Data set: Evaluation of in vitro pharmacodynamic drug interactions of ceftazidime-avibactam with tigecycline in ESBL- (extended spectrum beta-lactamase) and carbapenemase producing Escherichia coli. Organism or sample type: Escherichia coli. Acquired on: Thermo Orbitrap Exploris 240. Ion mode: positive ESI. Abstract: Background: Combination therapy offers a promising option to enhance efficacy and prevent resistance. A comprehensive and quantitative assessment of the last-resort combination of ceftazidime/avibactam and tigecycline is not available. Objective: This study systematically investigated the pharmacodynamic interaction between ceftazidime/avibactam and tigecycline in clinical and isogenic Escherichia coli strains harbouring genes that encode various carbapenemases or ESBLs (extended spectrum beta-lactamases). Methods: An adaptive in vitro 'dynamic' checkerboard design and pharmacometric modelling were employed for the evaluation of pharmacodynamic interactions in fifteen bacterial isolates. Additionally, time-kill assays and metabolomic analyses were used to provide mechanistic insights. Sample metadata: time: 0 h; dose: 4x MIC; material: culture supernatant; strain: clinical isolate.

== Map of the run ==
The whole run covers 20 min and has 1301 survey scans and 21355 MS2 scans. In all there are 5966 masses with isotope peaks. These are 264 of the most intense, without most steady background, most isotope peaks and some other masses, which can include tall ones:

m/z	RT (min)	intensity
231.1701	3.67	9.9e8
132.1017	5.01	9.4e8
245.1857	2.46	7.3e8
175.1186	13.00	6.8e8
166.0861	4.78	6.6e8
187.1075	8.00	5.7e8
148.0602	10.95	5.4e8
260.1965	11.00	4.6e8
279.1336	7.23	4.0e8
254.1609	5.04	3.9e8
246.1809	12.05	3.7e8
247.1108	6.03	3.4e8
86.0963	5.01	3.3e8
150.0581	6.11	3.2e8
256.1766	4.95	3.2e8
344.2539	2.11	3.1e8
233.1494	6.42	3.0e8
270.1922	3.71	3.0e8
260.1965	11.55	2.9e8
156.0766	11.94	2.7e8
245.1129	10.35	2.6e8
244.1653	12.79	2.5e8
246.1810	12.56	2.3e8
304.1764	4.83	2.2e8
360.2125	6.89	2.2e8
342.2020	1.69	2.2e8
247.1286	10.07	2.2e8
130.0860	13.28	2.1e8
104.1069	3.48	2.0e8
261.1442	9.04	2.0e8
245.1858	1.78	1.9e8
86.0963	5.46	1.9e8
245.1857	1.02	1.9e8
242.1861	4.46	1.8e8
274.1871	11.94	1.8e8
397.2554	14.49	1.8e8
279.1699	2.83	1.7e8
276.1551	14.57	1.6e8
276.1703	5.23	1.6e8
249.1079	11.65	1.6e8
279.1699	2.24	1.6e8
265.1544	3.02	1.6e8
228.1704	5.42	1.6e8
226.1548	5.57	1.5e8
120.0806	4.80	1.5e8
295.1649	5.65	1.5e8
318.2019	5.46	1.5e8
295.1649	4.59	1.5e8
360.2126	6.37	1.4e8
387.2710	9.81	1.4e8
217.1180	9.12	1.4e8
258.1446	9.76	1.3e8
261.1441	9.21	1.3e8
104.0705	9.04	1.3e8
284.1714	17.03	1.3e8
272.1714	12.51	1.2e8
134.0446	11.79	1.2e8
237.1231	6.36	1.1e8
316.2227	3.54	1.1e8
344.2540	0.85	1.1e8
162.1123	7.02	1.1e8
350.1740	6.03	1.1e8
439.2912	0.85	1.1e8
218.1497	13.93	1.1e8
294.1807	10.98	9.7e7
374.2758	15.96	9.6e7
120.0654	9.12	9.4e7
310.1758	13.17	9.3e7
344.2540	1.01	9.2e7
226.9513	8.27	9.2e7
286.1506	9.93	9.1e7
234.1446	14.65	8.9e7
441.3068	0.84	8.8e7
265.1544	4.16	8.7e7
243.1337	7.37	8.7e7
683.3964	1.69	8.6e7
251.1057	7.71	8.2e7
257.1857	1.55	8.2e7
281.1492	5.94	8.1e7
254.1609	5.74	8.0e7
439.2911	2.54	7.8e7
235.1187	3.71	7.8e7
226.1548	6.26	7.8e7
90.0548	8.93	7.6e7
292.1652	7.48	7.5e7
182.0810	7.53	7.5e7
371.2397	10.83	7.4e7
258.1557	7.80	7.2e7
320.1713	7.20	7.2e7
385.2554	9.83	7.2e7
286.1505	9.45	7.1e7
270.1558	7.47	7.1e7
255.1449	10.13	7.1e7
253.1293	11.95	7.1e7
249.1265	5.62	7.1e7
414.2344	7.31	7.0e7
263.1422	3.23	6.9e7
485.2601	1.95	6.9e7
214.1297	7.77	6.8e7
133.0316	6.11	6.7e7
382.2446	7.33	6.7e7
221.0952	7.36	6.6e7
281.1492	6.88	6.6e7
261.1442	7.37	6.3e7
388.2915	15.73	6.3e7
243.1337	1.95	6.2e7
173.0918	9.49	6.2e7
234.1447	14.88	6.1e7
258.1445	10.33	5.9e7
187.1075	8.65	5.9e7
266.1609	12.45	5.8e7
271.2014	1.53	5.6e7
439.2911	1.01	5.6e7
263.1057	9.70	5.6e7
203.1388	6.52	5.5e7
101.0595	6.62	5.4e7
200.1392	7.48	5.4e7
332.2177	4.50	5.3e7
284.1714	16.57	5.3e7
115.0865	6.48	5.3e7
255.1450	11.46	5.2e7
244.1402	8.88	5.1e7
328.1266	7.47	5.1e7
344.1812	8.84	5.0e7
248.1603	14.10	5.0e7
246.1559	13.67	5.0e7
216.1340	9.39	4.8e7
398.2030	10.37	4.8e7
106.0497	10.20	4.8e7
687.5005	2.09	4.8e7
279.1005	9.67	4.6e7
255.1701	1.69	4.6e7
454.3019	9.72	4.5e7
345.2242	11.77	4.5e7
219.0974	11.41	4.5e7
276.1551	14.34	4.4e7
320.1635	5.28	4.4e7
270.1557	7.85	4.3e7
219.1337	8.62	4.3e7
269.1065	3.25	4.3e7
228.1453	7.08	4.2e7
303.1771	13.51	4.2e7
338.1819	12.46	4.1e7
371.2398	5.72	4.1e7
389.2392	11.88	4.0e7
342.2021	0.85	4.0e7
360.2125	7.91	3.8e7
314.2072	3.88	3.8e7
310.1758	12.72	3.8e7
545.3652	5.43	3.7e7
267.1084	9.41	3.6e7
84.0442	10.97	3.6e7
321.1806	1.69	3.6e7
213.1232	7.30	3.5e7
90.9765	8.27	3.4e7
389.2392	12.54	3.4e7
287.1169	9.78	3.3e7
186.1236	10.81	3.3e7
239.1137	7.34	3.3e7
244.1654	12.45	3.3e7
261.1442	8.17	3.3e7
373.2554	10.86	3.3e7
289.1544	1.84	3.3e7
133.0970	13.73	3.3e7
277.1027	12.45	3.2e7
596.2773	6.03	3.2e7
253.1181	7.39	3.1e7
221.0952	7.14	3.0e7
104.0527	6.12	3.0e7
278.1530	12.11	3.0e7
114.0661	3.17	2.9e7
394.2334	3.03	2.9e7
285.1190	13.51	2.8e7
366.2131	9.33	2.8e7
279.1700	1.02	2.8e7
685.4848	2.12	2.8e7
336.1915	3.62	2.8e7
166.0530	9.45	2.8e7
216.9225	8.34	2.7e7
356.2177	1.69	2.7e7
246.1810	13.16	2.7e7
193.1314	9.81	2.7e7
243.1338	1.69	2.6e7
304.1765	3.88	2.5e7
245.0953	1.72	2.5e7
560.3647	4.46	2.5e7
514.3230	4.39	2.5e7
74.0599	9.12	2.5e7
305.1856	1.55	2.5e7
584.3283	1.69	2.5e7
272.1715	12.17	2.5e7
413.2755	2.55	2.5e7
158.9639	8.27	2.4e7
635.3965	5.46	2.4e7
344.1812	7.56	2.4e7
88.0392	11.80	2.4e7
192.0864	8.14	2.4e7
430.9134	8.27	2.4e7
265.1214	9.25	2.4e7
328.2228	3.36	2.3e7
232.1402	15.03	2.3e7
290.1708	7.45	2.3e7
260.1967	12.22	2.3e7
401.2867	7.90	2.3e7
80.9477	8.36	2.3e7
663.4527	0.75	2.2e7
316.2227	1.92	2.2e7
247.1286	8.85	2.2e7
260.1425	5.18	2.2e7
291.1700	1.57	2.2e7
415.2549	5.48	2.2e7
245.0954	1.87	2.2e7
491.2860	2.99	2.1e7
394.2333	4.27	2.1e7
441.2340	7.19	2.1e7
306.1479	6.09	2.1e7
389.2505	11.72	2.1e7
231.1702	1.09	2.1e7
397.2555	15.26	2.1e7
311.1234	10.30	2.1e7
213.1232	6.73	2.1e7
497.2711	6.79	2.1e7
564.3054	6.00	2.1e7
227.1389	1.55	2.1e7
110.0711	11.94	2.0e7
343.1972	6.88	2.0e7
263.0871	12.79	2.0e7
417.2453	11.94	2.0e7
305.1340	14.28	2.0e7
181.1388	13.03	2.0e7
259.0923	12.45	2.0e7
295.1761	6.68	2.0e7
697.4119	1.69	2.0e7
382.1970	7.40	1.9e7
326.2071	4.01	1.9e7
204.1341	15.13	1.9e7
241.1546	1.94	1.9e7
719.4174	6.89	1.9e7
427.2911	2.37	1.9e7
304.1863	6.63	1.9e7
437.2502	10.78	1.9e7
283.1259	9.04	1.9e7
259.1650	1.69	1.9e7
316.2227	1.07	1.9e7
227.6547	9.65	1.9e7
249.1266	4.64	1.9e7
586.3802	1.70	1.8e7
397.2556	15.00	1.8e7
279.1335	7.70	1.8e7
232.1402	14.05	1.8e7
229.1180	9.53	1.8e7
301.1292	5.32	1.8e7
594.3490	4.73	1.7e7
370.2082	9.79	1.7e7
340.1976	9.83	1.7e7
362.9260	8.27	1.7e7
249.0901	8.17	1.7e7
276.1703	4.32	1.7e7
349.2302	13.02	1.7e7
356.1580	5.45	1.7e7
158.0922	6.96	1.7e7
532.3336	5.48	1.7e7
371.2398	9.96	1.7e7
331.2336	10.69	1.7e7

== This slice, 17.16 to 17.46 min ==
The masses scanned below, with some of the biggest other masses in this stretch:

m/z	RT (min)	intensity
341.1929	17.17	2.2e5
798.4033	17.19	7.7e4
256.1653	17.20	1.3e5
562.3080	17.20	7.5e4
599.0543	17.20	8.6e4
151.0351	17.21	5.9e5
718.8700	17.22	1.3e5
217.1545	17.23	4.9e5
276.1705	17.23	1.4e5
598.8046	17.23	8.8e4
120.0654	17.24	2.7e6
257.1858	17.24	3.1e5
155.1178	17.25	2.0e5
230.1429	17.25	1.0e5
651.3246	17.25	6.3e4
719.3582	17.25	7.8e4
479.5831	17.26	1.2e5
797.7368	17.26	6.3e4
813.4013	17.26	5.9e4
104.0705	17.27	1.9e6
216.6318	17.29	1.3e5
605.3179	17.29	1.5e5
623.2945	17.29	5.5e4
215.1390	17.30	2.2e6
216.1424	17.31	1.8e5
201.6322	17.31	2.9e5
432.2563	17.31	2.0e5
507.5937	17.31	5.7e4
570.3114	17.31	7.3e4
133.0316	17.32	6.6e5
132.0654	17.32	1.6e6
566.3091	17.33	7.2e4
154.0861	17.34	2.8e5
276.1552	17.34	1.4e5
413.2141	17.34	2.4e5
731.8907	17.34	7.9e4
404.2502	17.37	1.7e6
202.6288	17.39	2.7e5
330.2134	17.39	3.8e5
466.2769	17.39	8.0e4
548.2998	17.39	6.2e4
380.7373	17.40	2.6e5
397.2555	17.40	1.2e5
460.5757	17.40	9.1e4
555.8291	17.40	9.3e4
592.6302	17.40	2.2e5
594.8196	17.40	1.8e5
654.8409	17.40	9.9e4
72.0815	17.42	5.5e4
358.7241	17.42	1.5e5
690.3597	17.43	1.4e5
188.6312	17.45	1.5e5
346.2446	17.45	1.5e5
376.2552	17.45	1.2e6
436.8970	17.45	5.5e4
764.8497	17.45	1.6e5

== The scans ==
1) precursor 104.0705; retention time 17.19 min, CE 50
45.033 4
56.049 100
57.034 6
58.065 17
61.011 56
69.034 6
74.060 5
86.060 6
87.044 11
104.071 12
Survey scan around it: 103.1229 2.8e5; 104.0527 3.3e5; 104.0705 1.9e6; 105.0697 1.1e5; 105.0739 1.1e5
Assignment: C4H10NO2+; most likely C4H9NO2 as [M+H]+. No structure assigned.
Peaks: m/z 104.071 C4H10NO2+ precursor; m/z 87.044 C4H7O2+ (NH3 lost); m/z 86.060 C4H8NO+ (H2O lost); m/z 74.060 C3H8NO+ (CH2O lost); m/z 69.034 C4H5O+ (H2O + NH3 lost); m/z 58.065 C3H8N+ (CH2O2 lost); m/z 57.034 C3H5O+ (CH5NO lost); m/z 56.049 C3H6N+ (CH4O2 lost)
Possible structures for C4H9NO2 [M+H]+ (probability): (3-aminooxetan-3-yl)methanol, NC1(CO)COC1 11%; something else 89%

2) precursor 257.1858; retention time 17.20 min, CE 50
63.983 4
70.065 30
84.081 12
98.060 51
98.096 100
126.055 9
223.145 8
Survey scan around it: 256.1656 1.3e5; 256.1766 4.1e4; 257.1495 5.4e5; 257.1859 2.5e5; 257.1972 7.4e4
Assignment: Tentative composition C13H25N2O3+. The spectrum may be mixed.
Peaks: m/z 126.055 C6H8NO2+ (C7H17NO lost); m/z 98.096 C6H12N+ (C7H13NO3 lost); m/z 98.060 C5H8NO+ (C8H17NO2 lost); m/z 84.081 C5H10N+ (C8H15NO3 lost); m/z 70.065 C4H8N+ (C9H17NO3 lost)

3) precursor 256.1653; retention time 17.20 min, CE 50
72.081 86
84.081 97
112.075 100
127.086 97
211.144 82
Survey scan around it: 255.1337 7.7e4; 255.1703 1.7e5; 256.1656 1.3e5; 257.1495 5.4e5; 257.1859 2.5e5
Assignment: Ion formula C12H22N3O3+; adduct and structure open.
Peaks: m/z 211.144 C11H19N2O2+ (CH3NO lost); m/z 127.086 C6H11N2O+ (C6H11NO2 lost); m/z 112.075 C6H10NO+ (C6H12N2O2 lost); m/z 84.081 C5H10N+ (C7H12N2O3 lost); m/z 72.081 C4H10N+ (C8H12N2O3 lost)

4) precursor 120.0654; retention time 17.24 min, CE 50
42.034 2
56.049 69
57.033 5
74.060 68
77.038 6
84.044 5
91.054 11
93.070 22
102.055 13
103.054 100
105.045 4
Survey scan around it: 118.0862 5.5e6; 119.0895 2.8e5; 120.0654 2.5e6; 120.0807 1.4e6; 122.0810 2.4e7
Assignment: Ion formula C4H10NO3+; adduct and structure open. Class: Carboxylic acids and derivatives.
Peaks: m/z 102.055 C4H8NO2+ (H2O lost); m/z 84.044 C4H6NO+ (2 H2O lost); m/z 74.060 C3H8NO+ (CH2O2 lost); m/z 57.033 C3H5O+ (CH5NO2 lost); m/z 56.049 C3H6N+ (CH2O2 + H2O lost)

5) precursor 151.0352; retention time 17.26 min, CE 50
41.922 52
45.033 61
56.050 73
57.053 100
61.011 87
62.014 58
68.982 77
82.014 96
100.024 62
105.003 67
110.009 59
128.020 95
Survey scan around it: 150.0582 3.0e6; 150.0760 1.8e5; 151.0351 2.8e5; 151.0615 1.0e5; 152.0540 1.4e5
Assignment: Reads as magnesium adduct ion (MgC5H7N2O2+).

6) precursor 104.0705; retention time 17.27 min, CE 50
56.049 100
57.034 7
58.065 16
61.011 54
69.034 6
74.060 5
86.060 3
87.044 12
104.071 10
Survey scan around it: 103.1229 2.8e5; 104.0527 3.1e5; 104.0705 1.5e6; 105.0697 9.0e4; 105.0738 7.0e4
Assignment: C4H10NO2+; most likely C4H9NO2 as [M+H]+. No structure assigned.
Peaks: m/z 104.071 C4H10NO2+ precursor; m/z 87.044 C4H7O2+ (NH3 lost); m/z 74.060 C3H8NO+ (CH2O lost); m/z 69.034 C4H5O+ (H2O + NH3 lost); m/z 58.065 C3H8N+ (CH2O2 lost); m/z 57.034 C3H5O+ (CH5NO lost); m/z 56.049 C3H6N+ (CH4O2 lost)
Possible structures for C4H9NO2 [M+H]+ (probability): (3-aminooxetan-3-yl)methanol, NC1(CO)COC1 11%; something else 89%

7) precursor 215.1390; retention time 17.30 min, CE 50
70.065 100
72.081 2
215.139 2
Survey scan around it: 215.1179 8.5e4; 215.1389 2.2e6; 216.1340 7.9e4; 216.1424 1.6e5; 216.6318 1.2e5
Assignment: [M+H]+ of C10H18N2O3; probably H-Pro-Val-OH, CC(C)C(NC(=O)C1CCCN1)C(=O)O or a near isomer. Class: Carboxylic acids and derivatives.
Peaks: m/z 215.139 C10H19N2O3+ precursor; m/z 70.065 C4H8N+ (C6H11NO3 lost)

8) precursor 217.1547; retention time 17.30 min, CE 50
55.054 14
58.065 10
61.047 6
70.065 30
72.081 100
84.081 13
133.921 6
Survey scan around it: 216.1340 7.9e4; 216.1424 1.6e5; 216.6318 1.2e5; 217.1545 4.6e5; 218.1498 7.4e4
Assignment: C10H21N2O3+; most likely C10H20N2O3 as [M+H]+. No structure assigned.
Peaks: m/z 84.081 C5H10N+ (C5H11NO3 lost); m/z 72.081 C4H10N+ (C6H11NO3 lost); m/z 70.065 C4H8N+ (C6H13NO3 lost); m/z 58.065 C3H8N+ (C7H13NO3 lost); m/z 55.054 C4H7+ (C6H14N2O3 lost)
Possible structures for C10H20N2O3 [M+H]+ (probability): Valylvaline, CC(C)C(N)C(=O)NC(C(=O)O)C(C)C 12%; something else 88%

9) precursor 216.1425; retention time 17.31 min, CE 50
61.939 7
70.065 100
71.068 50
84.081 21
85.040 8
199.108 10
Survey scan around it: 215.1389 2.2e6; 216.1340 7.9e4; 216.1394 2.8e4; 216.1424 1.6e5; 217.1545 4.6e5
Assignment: [M+H]+ of C10H18N2O3; probably H-Pro-Val-OH, CC(C)C(NC(=O)C1CCCN1)C(=O)O or a near isomer. Class: Carboxylic acids and derivatives. What was isolated is the M+1 isotope of that ion. The spectrum may be mixed.

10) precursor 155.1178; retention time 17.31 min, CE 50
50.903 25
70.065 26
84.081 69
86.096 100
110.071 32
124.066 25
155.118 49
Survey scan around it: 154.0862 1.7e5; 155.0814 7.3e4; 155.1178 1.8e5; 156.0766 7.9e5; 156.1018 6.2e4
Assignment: Ion formula C8H15N2O+; adduct and structure open.
Peaks: m/z 155.118 C8H15N2O+ precursor; m/z 86.096 C5H12N+ (C3H3NO lost); m/z 84.081 C5H10N+ (C3H5NO lost); m/z 70.065 C4H8N+ (C4H7NO lost)

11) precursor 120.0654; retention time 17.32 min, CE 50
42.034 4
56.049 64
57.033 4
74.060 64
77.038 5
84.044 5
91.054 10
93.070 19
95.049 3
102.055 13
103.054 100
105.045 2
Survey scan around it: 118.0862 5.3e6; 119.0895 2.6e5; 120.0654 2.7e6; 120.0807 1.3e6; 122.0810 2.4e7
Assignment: Ion formula C4H10NO3+; adduct and structure open. Class: Carboxylic acids and derivatives.
Peaks: m/z 102.055 C4H8NO2+ (H2O lost); m/z 84.044 C4H6NO+ (2 H2O lost); m/z 74.060 C3H8NO+ (CH2O2 lost); m/z 57.033 C3H5O+ (CH5NO2 lost); m/z 56.049 C3H6N+ (CH2O2 + H2O lost)

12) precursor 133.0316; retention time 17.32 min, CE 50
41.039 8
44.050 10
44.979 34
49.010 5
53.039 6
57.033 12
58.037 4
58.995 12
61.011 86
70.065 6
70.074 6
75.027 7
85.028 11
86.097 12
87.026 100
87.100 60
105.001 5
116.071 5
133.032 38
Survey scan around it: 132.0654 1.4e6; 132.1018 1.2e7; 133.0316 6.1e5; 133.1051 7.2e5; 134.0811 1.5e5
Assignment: Mass differences fit CH2O2 to 87.026. By mass alone: 85.028 C4H5O2+, 57.033 C3H5O+, 53.039 C4H5+, 41.039 C3H5+. The spectrum may be mixed.

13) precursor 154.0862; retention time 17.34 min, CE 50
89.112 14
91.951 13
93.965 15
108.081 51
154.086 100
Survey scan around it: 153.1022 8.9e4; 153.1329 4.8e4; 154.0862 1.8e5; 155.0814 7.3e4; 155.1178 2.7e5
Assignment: C8H12NO2+; most likely C8H11NO2 as [M+H]+. No structure assigned.
Peaks: m/z 154.086 C8H12NO2+ precursor; m/z 108.081 C7H10N+ (CH2O2 lost)

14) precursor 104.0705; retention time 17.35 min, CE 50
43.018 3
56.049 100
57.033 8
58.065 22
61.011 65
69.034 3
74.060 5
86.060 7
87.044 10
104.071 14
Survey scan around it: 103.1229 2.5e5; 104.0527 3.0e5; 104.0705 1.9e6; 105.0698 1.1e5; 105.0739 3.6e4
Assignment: C4H10NO2+; most likely C4H9NO2 as [M+H]+. No structure assigned.
Peaks: m/z 104.071 C4H10NO2+ precursor; m/z 87.044 C4H7O2+ (NH3 lost); m/z 86.060 C4H8NO+ (H2O lost); m/z 74.060 C3H8NO+ (CH2O lost); m/z 58.065 C3H8N+ (CH2O2 lost); m/z 57.033 C3H5O+ (CH5NO lost); m/z 56.049 C3H6N+ (CH4O2 lost)
Possible structures for C4H9NO2 [M+H]+ (probability): (3-aminooxetan-3-yl)methanol, NC1(CO)COC1 11%; something else 89%

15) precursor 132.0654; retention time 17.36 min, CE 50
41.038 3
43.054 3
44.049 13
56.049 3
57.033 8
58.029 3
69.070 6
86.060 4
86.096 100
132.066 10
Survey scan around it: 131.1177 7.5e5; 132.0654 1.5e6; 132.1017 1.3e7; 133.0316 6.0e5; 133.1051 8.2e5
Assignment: Ion formula C5H10NO3+; adduct and structure open. Much of the strong signal is not assigned to this ion. The spectrum may be mixed.

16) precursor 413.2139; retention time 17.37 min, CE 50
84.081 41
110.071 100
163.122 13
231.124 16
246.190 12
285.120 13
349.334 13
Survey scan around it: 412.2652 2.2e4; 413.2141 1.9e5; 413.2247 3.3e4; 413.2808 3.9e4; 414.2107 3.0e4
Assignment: C17H29N6O6+; most likely C17H28N6O6 as [M+H]+. No structure assigned. Class: Polypeptides.
Peaks: m/z 285.120 C11H17N4O5+ (C6H12N2O lost); m/z 231.124 C12H15N4O+ (C5H14N2O5 lost); m/z 163.122 C10H15N2+; m/z 110.071 C5H8N3+; m/z 84.081 C5H10N+
Possible structures for C17H28N6O6 [M+H]+ (probability): NCCCCC(N)C(=O)NC(Cc1cnc[nH]1)C(=O)NC(CCC(=O)O)C(=O)O 46%; something else 54%

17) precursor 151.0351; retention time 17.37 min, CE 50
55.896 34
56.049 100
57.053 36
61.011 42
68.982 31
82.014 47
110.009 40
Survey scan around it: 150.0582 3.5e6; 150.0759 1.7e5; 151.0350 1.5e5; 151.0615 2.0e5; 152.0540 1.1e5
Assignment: Reads as magnesium adduct ion (MgC5H7N2O2+). The spectrum may be mixed.

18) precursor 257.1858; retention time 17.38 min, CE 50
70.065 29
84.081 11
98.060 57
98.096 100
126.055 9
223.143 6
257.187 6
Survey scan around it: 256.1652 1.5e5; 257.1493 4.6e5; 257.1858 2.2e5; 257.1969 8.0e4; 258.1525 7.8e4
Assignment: Tentative composition C13H25N2O3+. The spectrum may be mixed.
Peaks: m/z 257.187 C13H25N2O3+ precursor; m/z 126.055 C6H8NO2+ (C7H17NO lost); m/z 98.096 C6H12N+ (C7H13NO3 lost); m/z 98.060 C5H8NO+ (C8H17NO2 lost); m/z 84.081 C5H10N+ (C8H15NO3 lost); m/z 70.065 C4H8N+ (C9H17NO3 lost)

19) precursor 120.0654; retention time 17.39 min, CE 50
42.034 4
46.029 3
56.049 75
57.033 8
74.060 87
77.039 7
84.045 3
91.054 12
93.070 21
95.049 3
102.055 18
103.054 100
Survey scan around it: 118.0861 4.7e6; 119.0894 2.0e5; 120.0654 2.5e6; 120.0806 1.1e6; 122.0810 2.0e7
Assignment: Ion formula C4H10NO3+; adduct and structure open. Class: Carboxylic acids and derivatives.
Peaks: m/z 102.055 C4H8NO2+ (H2O lost); m/z 74.060 C3H8NO+ (CH2O2 lost); m/z 57.033 C3H5O+ (CH5NO2 lost); m/z 56.049 C3H6N+ (CH2O2 + H2O lost); m/z 42.034 C2H4N+ (C2H6O3 lost)

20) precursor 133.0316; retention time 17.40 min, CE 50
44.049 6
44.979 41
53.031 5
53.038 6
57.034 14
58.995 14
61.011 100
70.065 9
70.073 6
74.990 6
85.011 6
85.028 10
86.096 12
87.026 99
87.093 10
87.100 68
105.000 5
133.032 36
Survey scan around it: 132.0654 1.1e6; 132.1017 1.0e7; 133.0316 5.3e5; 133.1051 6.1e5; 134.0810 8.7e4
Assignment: Mass differences fit CH2O2 to 87.026. By mass alone: 85.028 C4H5O2+, 57.034 C3H5O+, 53.038 C4H5+. The spectrum may be mixed.

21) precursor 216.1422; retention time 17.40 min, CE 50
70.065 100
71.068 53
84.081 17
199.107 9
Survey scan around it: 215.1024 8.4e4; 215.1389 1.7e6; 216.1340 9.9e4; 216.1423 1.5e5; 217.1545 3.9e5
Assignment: C10H19N2O3+; most likely C10H18N2O3 as [M+H]+. No structure assigned. Class: Carboxylic acids and derivatives. What was isolated is the M+1 isotope of that ion. The spectrum may be mixed.

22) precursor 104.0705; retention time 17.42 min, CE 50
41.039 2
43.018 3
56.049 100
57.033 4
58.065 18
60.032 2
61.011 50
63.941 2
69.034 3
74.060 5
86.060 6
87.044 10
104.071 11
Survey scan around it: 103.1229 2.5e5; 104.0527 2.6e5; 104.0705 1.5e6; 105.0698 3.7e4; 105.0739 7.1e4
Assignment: C4H10NO2+; most likely C4H9NO2 as [M+H]+. No structure assigned.
Peaks: m/z 104.071 C4H10NO2+ precursor; m/z 87.044 C4H7O2+ (NH3 lost); m/z 86.060 C4H8NO+ (H2O lost); m/z 74.060 C3H8NO+ (CH2O lost); m/z 58.065 C3H8N+ (CH2O2 lost); m/z 57.033 C3H5O+ (CH5NO lost); m/z 56.049 C3H6N+ (CH4O2 lost)
Possible structures for C4H9NO2 [M+H]+ (probability): (3-aminooxetan-3-yl)methanol, NC1(CO)COC1 11%; something else 89%

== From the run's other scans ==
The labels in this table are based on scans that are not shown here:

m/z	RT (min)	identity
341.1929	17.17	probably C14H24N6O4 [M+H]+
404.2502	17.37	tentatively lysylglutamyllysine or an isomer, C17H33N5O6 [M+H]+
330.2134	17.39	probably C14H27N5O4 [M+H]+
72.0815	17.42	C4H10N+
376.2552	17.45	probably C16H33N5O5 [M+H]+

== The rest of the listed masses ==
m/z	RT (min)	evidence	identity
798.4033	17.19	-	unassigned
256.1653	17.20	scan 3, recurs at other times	C12H22N3O3+ (perhaps background, or a peak's tail)
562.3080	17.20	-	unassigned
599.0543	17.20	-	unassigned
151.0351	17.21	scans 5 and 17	probably a magnesium adduct ion
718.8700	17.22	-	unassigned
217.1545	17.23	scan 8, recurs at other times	probably C10H20N2O3 [M+H]+ (perhaps background, or a peak's tail)
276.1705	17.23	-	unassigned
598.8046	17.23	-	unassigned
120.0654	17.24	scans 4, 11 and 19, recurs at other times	C4H10NO3+ (perhaps background, or a peak's tail)
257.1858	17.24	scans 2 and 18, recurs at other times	tentatively C13H25N2O3+ (the spectrum may be mixed) (perhaps background, or a peak's tail)
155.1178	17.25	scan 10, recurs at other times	C8H15N2O+ (perhaps background, or a peak's tail)
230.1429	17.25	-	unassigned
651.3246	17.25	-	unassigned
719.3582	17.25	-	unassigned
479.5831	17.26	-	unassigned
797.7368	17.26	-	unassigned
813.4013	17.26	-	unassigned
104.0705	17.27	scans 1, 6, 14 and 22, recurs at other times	probably C4H9NO2 [M+H]+ (perhaps background, or a peak's tail)
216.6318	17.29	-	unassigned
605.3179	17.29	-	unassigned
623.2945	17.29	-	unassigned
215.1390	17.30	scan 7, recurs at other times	likely H-Pro-Val-OH or an isomer, C10H18N2O3 [M+H]+ (perhaps background, or a peak's tail)
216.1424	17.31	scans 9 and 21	perhaps an isotope peak of C10H19N2O3+
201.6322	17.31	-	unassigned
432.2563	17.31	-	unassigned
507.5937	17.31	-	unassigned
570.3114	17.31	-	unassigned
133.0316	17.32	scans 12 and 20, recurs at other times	unassigned (perhaps background, or a peak's tail)
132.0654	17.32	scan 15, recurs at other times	probably C5H10NO3+ (the spectrum may be mixed) (perhaps background, or a peak's tail)
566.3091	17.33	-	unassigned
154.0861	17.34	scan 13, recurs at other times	probably C8H11NO2 [M+H]+ (perhaps background, or a peak's tail)
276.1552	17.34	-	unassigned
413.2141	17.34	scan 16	probably C17H28N6O6 [M+H]+
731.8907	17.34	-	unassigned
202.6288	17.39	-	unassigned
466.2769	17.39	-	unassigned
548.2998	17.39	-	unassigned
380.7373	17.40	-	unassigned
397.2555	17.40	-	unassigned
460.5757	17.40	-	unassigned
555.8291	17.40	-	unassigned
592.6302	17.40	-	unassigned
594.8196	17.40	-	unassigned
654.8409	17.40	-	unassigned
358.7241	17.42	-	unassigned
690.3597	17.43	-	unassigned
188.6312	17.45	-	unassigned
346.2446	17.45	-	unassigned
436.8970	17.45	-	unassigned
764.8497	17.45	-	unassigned